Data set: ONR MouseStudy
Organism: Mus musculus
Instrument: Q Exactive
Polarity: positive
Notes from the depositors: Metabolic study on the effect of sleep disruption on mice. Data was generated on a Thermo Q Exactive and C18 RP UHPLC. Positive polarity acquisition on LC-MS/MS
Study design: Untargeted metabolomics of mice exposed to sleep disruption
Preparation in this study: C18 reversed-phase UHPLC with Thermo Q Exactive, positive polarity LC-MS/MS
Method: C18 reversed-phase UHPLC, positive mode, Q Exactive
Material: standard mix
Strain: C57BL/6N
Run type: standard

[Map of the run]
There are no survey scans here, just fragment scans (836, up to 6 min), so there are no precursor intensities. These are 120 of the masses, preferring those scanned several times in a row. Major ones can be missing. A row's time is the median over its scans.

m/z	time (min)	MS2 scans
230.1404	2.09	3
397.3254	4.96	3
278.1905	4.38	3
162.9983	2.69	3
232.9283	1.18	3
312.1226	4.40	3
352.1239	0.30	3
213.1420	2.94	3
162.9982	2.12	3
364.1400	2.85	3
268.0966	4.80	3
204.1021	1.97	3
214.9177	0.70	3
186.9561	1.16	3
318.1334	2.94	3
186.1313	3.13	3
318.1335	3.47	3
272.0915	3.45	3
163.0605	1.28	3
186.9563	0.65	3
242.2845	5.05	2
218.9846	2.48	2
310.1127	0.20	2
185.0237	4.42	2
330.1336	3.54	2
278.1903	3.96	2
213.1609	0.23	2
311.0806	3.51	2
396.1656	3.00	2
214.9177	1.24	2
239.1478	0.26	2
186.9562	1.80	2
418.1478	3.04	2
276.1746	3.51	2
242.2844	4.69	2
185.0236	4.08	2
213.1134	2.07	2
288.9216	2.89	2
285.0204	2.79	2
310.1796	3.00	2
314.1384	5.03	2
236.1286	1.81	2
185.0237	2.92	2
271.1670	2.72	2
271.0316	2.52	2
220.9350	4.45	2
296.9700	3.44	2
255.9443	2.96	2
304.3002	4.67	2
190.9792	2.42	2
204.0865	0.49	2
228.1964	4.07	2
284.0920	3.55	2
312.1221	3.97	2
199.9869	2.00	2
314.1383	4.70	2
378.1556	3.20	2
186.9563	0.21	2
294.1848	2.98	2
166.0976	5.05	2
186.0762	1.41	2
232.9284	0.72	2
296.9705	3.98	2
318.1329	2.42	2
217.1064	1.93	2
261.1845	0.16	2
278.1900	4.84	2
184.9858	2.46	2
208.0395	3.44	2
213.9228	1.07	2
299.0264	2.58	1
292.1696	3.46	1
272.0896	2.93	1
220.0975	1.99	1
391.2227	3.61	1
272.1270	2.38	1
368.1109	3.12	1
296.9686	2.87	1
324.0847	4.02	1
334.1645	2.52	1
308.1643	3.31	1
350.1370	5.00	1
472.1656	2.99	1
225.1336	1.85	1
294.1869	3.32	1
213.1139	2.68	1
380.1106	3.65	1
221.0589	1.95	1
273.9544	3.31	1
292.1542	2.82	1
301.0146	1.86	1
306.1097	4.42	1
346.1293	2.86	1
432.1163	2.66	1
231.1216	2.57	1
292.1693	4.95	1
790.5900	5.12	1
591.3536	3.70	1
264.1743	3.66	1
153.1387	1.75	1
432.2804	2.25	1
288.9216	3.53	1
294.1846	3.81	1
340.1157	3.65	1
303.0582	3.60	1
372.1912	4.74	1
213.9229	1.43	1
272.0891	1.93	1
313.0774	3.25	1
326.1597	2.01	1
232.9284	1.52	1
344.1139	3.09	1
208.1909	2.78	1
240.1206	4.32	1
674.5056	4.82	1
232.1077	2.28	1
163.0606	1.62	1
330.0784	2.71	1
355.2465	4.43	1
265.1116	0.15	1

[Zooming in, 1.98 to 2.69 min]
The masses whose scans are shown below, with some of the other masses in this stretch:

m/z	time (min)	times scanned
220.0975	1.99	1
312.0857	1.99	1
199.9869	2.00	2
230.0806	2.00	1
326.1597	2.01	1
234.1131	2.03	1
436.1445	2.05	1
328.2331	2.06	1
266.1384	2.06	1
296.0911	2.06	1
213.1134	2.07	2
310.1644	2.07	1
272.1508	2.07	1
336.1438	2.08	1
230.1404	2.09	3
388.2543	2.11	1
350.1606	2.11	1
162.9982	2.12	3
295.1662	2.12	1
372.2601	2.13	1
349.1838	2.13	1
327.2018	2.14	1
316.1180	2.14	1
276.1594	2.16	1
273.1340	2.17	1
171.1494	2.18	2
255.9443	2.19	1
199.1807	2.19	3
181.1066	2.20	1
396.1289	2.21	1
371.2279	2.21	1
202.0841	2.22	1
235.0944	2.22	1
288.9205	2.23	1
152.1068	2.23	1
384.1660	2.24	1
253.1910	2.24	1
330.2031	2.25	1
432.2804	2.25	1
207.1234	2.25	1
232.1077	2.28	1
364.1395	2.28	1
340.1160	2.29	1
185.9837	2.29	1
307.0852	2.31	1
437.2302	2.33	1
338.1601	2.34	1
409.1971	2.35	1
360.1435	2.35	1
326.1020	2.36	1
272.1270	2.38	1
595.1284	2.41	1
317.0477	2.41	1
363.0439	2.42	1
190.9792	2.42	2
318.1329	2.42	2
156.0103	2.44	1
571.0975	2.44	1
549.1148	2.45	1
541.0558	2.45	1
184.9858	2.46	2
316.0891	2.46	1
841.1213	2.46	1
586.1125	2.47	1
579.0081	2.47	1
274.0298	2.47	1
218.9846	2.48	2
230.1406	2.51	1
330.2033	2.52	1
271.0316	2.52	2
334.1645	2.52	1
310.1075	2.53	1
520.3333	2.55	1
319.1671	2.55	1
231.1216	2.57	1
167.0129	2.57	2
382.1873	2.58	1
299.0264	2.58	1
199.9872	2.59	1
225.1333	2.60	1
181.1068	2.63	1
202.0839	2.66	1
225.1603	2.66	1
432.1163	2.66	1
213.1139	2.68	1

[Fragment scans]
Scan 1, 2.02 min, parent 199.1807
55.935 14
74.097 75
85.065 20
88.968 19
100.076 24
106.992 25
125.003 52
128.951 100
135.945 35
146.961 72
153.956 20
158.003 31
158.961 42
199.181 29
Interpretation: Tentative composition C11H23N2O+. A better scan would help confirm this. Much of the strong signal is not assigned to this ion.

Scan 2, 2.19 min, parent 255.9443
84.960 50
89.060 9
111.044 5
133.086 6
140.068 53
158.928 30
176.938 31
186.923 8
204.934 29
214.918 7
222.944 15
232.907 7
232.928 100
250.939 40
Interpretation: Reads as inorganic or metal-containing ion.

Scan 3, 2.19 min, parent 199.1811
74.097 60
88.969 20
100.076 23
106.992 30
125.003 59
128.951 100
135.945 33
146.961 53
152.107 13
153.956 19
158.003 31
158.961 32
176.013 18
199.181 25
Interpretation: Tentative composition C11H23N2O+. The call may need more than this one scan. Much of the strong signal is not assigned to this ion.

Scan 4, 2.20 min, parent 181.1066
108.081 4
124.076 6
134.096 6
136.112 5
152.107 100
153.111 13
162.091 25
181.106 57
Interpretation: No confident formula. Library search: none.

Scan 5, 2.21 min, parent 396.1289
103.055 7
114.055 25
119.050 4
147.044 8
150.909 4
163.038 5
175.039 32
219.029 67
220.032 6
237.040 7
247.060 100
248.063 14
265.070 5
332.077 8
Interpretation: Small ions: 114.055 C5H8NO2+, 103.055 C8H7+. No confident formula. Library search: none.

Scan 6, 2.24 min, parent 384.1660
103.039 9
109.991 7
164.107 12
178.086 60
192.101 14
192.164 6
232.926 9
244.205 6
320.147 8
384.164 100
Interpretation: Small ions: 103.039 C4H7O3+. Ranked ion formulas (unconfirmed): C18H26NO8+ 0.42; C19H30NO3S2+ 0.08. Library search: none.

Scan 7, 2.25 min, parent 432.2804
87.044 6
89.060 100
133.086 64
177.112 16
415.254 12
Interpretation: [M+NH4]+ of C18H38O10, probably Nonaethylene glycol, OCCOCCOCCOCCOCCOCCOCCOCCOCCO. Likely class: Organooxygen compounds.
Annotated peaks:
- 415.254 C18H39O10+ loss of NH3
- 177.112 C8H17O4+ from *CCOCCOCCOCCO
- 133.086 C6H13O3+ from *CCOCCOCCO
- 89.060 C4H9O2+ from *CCOCCO
- 87.044 C4H7O2+
Structure candidates for C18H38O10 [M+NH4]+, most likely first:
- Nonaethylene glycol, OCCOCCOCCOCCOCCOCCOCCOCCOCCO, p=0.88
- not listed, p=0.12

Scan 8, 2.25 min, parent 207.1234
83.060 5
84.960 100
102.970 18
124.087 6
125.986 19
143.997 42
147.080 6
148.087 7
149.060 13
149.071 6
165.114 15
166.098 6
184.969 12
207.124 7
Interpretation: Tentative composition C10H15N4O+. The call may need more than this one scan. Much of the strong signal is not assigned to this ion.

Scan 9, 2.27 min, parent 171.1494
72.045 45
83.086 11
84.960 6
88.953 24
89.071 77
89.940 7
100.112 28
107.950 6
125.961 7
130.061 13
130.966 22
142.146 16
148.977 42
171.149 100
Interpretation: C9H19N2O+; most likely C9H18N2O as [M+H]+. No structure assigned.
Annotated peaks:
- 171.149 precursor
- 100.112 C6H14N+ loss of C3H5NO
- 89.071 C3H9N2O+ loss of C6H10
- 83.086 C6H11+ loss of C3H8N2O
- 72.045 C3H6NO+ loss of C6H13N
Structure candidates for C9H18N2O [M+H]+, most likely first:
- 3-Cyclohexyl-1,1-dimethylurea, CN(C)C(=O)NC1CCCCC1, p=0.32
- 1-Cyclohexyl-3-ethylurea, CCNC(=O)NC1CCCCC1, p=0.04
- not listed, p=0.64

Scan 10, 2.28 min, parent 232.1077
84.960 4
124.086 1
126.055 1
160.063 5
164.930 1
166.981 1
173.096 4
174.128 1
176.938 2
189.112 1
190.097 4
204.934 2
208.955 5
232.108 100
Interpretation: Mass differences fit C2H2O to 190.097. Small ions: 124.086 C6H10N3+. No confident formula. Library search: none.

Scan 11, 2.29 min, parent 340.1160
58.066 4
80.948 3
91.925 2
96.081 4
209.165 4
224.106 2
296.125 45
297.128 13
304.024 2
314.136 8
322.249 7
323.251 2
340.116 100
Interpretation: C17H19NNaO5+; most likely C17H19NO5 as [M+Na]+. No structure assigned. This ion alone may not settle the call.
Annotated peaks:
- 340.116 precursor
- 296.125 C16H19NNaO3+ loss of CO2
- 96.081 C6H10N+
- 58.066 C3H8N+

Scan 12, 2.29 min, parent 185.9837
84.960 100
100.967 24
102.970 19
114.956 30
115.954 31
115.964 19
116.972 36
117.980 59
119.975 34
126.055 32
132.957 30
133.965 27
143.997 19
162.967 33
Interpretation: Reads as inorganic or metal-containing ion.

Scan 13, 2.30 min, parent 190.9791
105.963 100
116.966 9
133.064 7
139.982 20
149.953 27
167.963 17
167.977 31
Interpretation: Reads as inorganic or metal-containing ion.

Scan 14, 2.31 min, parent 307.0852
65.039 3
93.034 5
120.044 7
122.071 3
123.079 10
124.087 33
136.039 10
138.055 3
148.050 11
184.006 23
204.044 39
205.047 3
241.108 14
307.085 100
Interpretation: [M+H]+ of C13H14N4O3S, probably Cc1cc(C)nc(NS(=O)(=O)c2ccc(NC=O)cc2)n1. Likely class: Benzene and substituted derivatives.
Annotated peaks:
- 307.085 precursor
- 241.108 C13H13N4O+ loss of H2O2S
- 204.044 C6H10N3O3S+
- 184.006 C7H6NO3S+ from *S(=O)(=O)c1ccc(NC=O)cc1
- 148.050 C7H6N3O+
- 138.055 C7H8NO2+
- 136.039 C7H6NO2+
- 124.087 C6H10N3+ from *Nc1nc(C)cc(C)n1
- 123.079 C6H9N3+•
- 122.071 C6H8N3+ from *Nc1nc(C)cc(C)n1
- 120.044 C7H6NO+ from *c1ccc(NC=O)cc1
- 93.034 C6H5O+
- 65.039 C5H5+
Structure candidates for C13H14N4O3S [M+H]+, most likely first:
- Cc1cc(C)nc(NS(=O)(=O)c2ccc(NC=O)cc2)n1, p=0.73
- not listed, p=0.27

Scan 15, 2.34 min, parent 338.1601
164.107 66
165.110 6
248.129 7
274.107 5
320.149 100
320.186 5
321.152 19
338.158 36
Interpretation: Formula C17H23NO6 ([M+H]+), rings plus double bonds: 7. No structure assigned.
Annotated peaks:
- 338.158 precursor
- 320.149 C17H22NO5+ loss of H2O
- 274.107 C15H16NO4+
- 248.129 C14H18NO3+ loss of C3H6O3
- 164.107 C10H14NO+

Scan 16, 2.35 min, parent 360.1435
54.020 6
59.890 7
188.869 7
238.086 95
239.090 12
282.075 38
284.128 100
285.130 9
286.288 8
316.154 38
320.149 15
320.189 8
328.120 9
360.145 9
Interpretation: Elutes with scan 15, and the two masses fit one molecule, C17H23NO6, as [M+H]+ there and [M+Na]+ here. From this scan alone: C19H22NO6+; most likely C19H21NO6 as [M+H]+. No structure assigned.
Annotated peaks:
- 360.145 precursor
- 328.120 C18H18NO5+ loss of CH4O
- 316.154 C18H22NO4+ loss of CO2
- 284.128 C17H18NO3+ loss of C2H4O3
- 282.075 C16H12NO4+
- 238.086 C15H12NO2+

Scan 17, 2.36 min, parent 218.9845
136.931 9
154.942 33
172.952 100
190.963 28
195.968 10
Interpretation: Reads as inorganic or metal-containing ion.

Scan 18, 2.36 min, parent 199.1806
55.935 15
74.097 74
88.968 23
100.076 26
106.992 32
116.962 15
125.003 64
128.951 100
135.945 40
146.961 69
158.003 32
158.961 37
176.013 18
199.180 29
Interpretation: Tentative composition C11H23N2O+. The call may need more than this one scan. Much of the strong signal is not assigned to this ion.

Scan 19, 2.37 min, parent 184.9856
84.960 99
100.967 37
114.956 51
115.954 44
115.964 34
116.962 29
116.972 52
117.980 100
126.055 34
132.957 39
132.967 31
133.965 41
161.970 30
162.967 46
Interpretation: Reads as inorganic or metal-containing ion.

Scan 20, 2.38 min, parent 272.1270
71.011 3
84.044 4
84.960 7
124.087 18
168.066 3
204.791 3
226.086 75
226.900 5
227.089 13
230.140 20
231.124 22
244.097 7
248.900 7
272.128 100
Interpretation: Mass differences fit C2H6O to 226.086. Ranked ion formulas (unconfirmed): C16H18NO3+ 0.72. Top candidate: [M+H]+ of C16H17NO3. Under C16H18NO3+: assigned ions: 244.097 C14H14NO3+, 226.086 C14H12NO2+, 168.066 C8H10NO3+, 84.044 C4H6NO+. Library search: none.

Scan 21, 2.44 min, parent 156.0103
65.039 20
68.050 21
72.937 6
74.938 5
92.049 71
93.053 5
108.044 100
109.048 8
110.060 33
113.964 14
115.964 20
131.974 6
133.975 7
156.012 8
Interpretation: C6H6NO2S+; most likely C6H5NO2S as [M+H]+. No structure assigned.
Annotated peaks:
- 156.012 precursor
- 113.964 C3NO2S+ loss of C3H6
- 108.044 C6H6NO+ loss of OS
- 92.049 C6H6N+ loss of O2S
- 68.050 C4H6N+ loss of C2O2S
- 65.039 C5H5+ loss of CHNO2S

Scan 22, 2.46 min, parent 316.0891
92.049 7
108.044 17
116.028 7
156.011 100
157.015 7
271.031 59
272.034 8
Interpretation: Mass differences fit C2H7N to 271.031. Small ions: 92.049 C6H6N+. No confident formula. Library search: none.

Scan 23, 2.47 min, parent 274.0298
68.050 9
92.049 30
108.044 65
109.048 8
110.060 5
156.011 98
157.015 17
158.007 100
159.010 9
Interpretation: Small ions: 92.049 C6H6N+, 68.050 C4H6N+. Ranked ion formulas (unconfirmed): C12H8N3O3S+ 0.17; C11H13ClNO3S+ 0.14. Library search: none.

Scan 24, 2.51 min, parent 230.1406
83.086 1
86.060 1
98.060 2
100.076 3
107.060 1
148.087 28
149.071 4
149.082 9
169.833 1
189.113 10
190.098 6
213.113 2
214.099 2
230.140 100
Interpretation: Tentative composition C12H16N5+.
Annotated peaks:
- 230.140 precursor
- 213.113 C12H13N4+ loss of NH3
- 189.113 C10H13N4+ loss of C2H3N
- 149.082 C7H9N4+ loss of C5H7N
- 148.087 C8H10N3+ loss of C4H6N2
- 107.060 C6H7N2+
- 83.086 C6H11+

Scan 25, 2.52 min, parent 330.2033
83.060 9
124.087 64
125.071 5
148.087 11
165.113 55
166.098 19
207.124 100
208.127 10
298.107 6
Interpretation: Small ions: 83.060 C4H7N2+. Ranked ion formulas (unconfirmed): C16H24N7O+ 0.09. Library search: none.

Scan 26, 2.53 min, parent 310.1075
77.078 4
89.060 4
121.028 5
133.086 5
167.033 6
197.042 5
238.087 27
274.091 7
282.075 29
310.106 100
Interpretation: C18H16NO4+; most likely C18H15NO4 as [M+H]+. No structure assigned.
Annotated peaks:
- 310.106 precursor
- 282.075 C16H12NO4+ loss of C2H4
- 238.087 C15H12NO2+ loss of C3H4O2
- 167.033 C8H7O4+
- 121.028 C7H5O2+
Structure candidates for C18H15NO4 [M+H]+, most likely first:
- ethyl 4-(1,3-dioxo-4H-isoquinolin-2-yl)benzoate, CCOC(=O)c1ccc(N2C(=O)Cc3ccccc3C2=O)cc1, p=0.11
- not listed, p=0.89

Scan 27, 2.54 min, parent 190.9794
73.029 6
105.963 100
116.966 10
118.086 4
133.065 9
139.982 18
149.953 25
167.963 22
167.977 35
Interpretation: Reads as inorganic or metal-containing ion.

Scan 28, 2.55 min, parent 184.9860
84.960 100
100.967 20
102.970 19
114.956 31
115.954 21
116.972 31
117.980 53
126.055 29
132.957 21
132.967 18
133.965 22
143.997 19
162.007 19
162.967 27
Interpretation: Reads as inorganic or metal-containing ion.

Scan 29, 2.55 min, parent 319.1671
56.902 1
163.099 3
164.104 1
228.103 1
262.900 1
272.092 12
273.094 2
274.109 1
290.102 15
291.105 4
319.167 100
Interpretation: Tentative composition C17H23N2O4+. A better scan would help confirm this.

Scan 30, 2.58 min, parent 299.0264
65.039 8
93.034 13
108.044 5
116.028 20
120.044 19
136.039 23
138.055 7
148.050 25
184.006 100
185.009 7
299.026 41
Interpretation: C10H11N4O3S2+; most likely C10H10N4O3S2 as [M+H]+. No structure assigned.
Annotated peaks:
- 299.026 precursor
- 184.006 C7H6NO3S+
- 148.050 C7H6N3O+
- 138.055 C7H8NO2+
- 136.039 C7H6NO2+
- 120.044 C7H6NO+
- 116.028 C3H6N3S+
- 108.044 C6H6NO+
- 93.034 C6H5O+
- 65.039 C5H5+
Structure candidates for C10H10N4O3S2 [M+H]+, most likely first:
- Cc1nnc(NS(=O)(=O)c2ccc(NC=O)cc2)s1 (in silico), p=0.22
- not listed, p=0.78

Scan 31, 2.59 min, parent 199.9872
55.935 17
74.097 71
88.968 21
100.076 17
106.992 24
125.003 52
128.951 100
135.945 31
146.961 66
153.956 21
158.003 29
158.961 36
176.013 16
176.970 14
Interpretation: Reads as inorganic or metal-containing ion.

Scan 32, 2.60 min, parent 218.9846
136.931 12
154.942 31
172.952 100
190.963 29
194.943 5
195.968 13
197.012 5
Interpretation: Reads as inorganic or metal-containing ion.

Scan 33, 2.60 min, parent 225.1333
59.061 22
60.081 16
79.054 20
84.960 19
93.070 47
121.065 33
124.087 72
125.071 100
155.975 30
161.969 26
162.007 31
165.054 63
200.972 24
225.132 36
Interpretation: Small ions: 60.081 C3H10N+, 59.061 C2H7N2+. No confident formula. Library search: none.

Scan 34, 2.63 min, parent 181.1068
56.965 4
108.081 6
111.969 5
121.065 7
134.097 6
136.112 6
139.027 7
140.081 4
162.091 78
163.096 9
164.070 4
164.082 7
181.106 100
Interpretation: Small ions: 108.081 C7H10N+. No confident formula. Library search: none.

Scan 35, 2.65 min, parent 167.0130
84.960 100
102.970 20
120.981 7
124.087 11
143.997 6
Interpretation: Reads as inorganic or metal-containing ion.

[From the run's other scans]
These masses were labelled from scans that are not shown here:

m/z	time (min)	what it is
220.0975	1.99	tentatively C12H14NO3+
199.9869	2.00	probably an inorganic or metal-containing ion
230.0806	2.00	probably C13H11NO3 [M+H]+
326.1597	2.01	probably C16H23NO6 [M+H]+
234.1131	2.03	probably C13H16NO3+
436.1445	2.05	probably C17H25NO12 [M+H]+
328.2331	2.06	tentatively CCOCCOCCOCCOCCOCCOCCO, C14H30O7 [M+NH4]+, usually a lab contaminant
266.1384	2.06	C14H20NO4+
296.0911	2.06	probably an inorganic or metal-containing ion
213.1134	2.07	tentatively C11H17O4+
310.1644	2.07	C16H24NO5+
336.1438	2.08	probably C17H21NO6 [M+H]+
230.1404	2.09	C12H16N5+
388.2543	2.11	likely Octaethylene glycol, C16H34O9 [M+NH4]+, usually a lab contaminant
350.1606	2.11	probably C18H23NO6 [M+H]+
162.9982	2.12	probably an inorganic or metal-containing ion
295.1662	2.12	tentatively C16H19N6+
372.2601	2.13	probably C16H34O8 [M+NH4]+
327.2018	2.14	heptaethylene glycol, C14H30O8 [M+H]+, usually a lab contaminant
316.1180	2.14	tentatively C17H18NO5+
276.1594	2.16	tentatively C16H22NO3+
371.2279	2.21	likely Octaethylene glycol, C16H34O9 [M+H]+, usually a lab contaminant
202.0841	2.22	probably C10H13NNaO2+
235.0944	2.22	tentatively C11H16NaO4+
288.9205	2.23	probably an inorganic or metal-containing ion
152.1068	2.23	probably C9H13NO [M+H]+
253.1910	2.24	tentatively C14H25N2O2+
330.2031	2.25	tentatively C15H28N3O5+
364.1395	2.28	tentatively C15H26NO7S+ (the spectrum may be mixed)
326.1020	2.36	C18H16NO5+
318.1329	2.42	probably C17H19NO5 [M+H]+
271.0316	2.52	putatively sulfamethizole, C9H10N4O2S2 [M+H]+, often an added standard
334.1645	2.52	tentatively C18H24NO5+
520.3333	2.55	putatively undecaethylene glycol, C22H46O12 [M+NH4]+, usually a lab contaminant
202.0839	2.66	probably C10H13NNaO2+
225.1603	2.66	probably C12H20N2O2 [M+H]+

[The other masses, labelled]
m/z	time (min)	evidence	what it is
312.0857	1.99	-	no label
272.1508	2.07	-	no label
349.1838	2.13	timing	probably [M+Na]+ of the molecule that gives 327.2018 (heptaethylene glycol), usually a lab contaminant
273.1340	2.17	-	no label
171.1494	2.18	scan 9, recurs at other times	probably C9H18N2O [M+H]+ (perhaps background, or a peak's tail)
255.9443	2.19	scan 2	probably an inorganic or metal-containing ion
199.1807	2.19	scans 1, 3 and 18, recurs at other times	tentatively C11H23N2O+ (the spectrum may be mixed) (perhaps background, or a peak's tail)
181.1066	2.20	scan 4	no label
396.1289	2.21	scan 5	no label
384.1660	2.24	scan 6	no label
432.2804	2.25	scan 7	likely Nonaethylene glycol, C18H38O10 [M+NH4]+, usually a lab contaminant
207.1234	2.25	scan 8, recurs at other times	tentatively C10H15N4O+ (the spectrum may be mixed) (perhaps background, or a peak's tail)
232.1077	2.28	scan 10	no label
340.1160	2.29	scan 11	probably C17H19NO5 [M+Na]+
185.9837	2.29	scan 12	probably an inorganic or metal-containing ion
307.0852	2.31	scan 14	likely Cc1cc(C)nc(NS(=O)(=O)c2ccc(NC=O)cc2)n1, C13H14N4O3S [M+H]+
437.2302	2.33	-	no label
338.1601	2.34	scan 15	probably C17H23NO6 [M+H]+
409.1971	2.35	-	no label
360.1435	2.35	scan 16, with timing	probably C19H21NO6 [M+H]+, though it may just be [M+Na]+ of the molecule that gives 338.1601 (C17H23NO6)
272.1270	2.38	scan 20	no label
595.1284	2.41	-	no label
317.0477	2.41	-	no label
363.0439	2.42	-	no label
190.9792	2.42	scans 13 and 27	probably an inorganic or metal-containing ion
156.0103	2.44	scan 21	probably C6H5NO2S [M+H]+
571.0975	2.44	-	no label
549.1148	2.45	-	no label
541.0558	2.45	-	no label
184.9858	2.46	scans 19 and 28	probably an inorganic or metal-containing ion
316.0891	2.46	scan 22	no label
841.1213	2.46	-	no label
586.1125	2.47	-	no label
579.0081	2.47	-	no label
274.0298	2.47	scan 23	no label
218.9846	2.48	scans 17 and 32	probably an inorganic or metal-containing ion
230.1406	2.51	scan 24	tentatively C12H16N5+
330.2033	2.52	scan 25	no label
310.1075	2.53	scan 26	probably C18H15NO4 [M+H]+
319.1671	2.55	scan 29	tentatively C17H23N2O4+
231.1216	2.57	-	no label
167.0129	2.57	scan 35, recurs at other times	probably an inorganic or metal-containing ion (perhaps background, or a peak's tail)
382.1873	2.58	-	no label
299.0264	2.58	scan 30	probably C10H10N4O3S2 [M+H]+
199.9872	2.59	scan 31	probably an inorganic or metal-containing ion
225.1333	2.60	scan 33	no label
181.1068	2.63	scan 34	no label
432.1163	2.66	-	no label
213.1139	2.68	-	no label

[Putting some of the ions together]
- At 2.14 min, 2 masses probably come from one molecule, heptaethylene glycol (C14H30O8), usually a lab contaminant: 327.2018 [M+H]+ and 349.1838 [M+Na]+.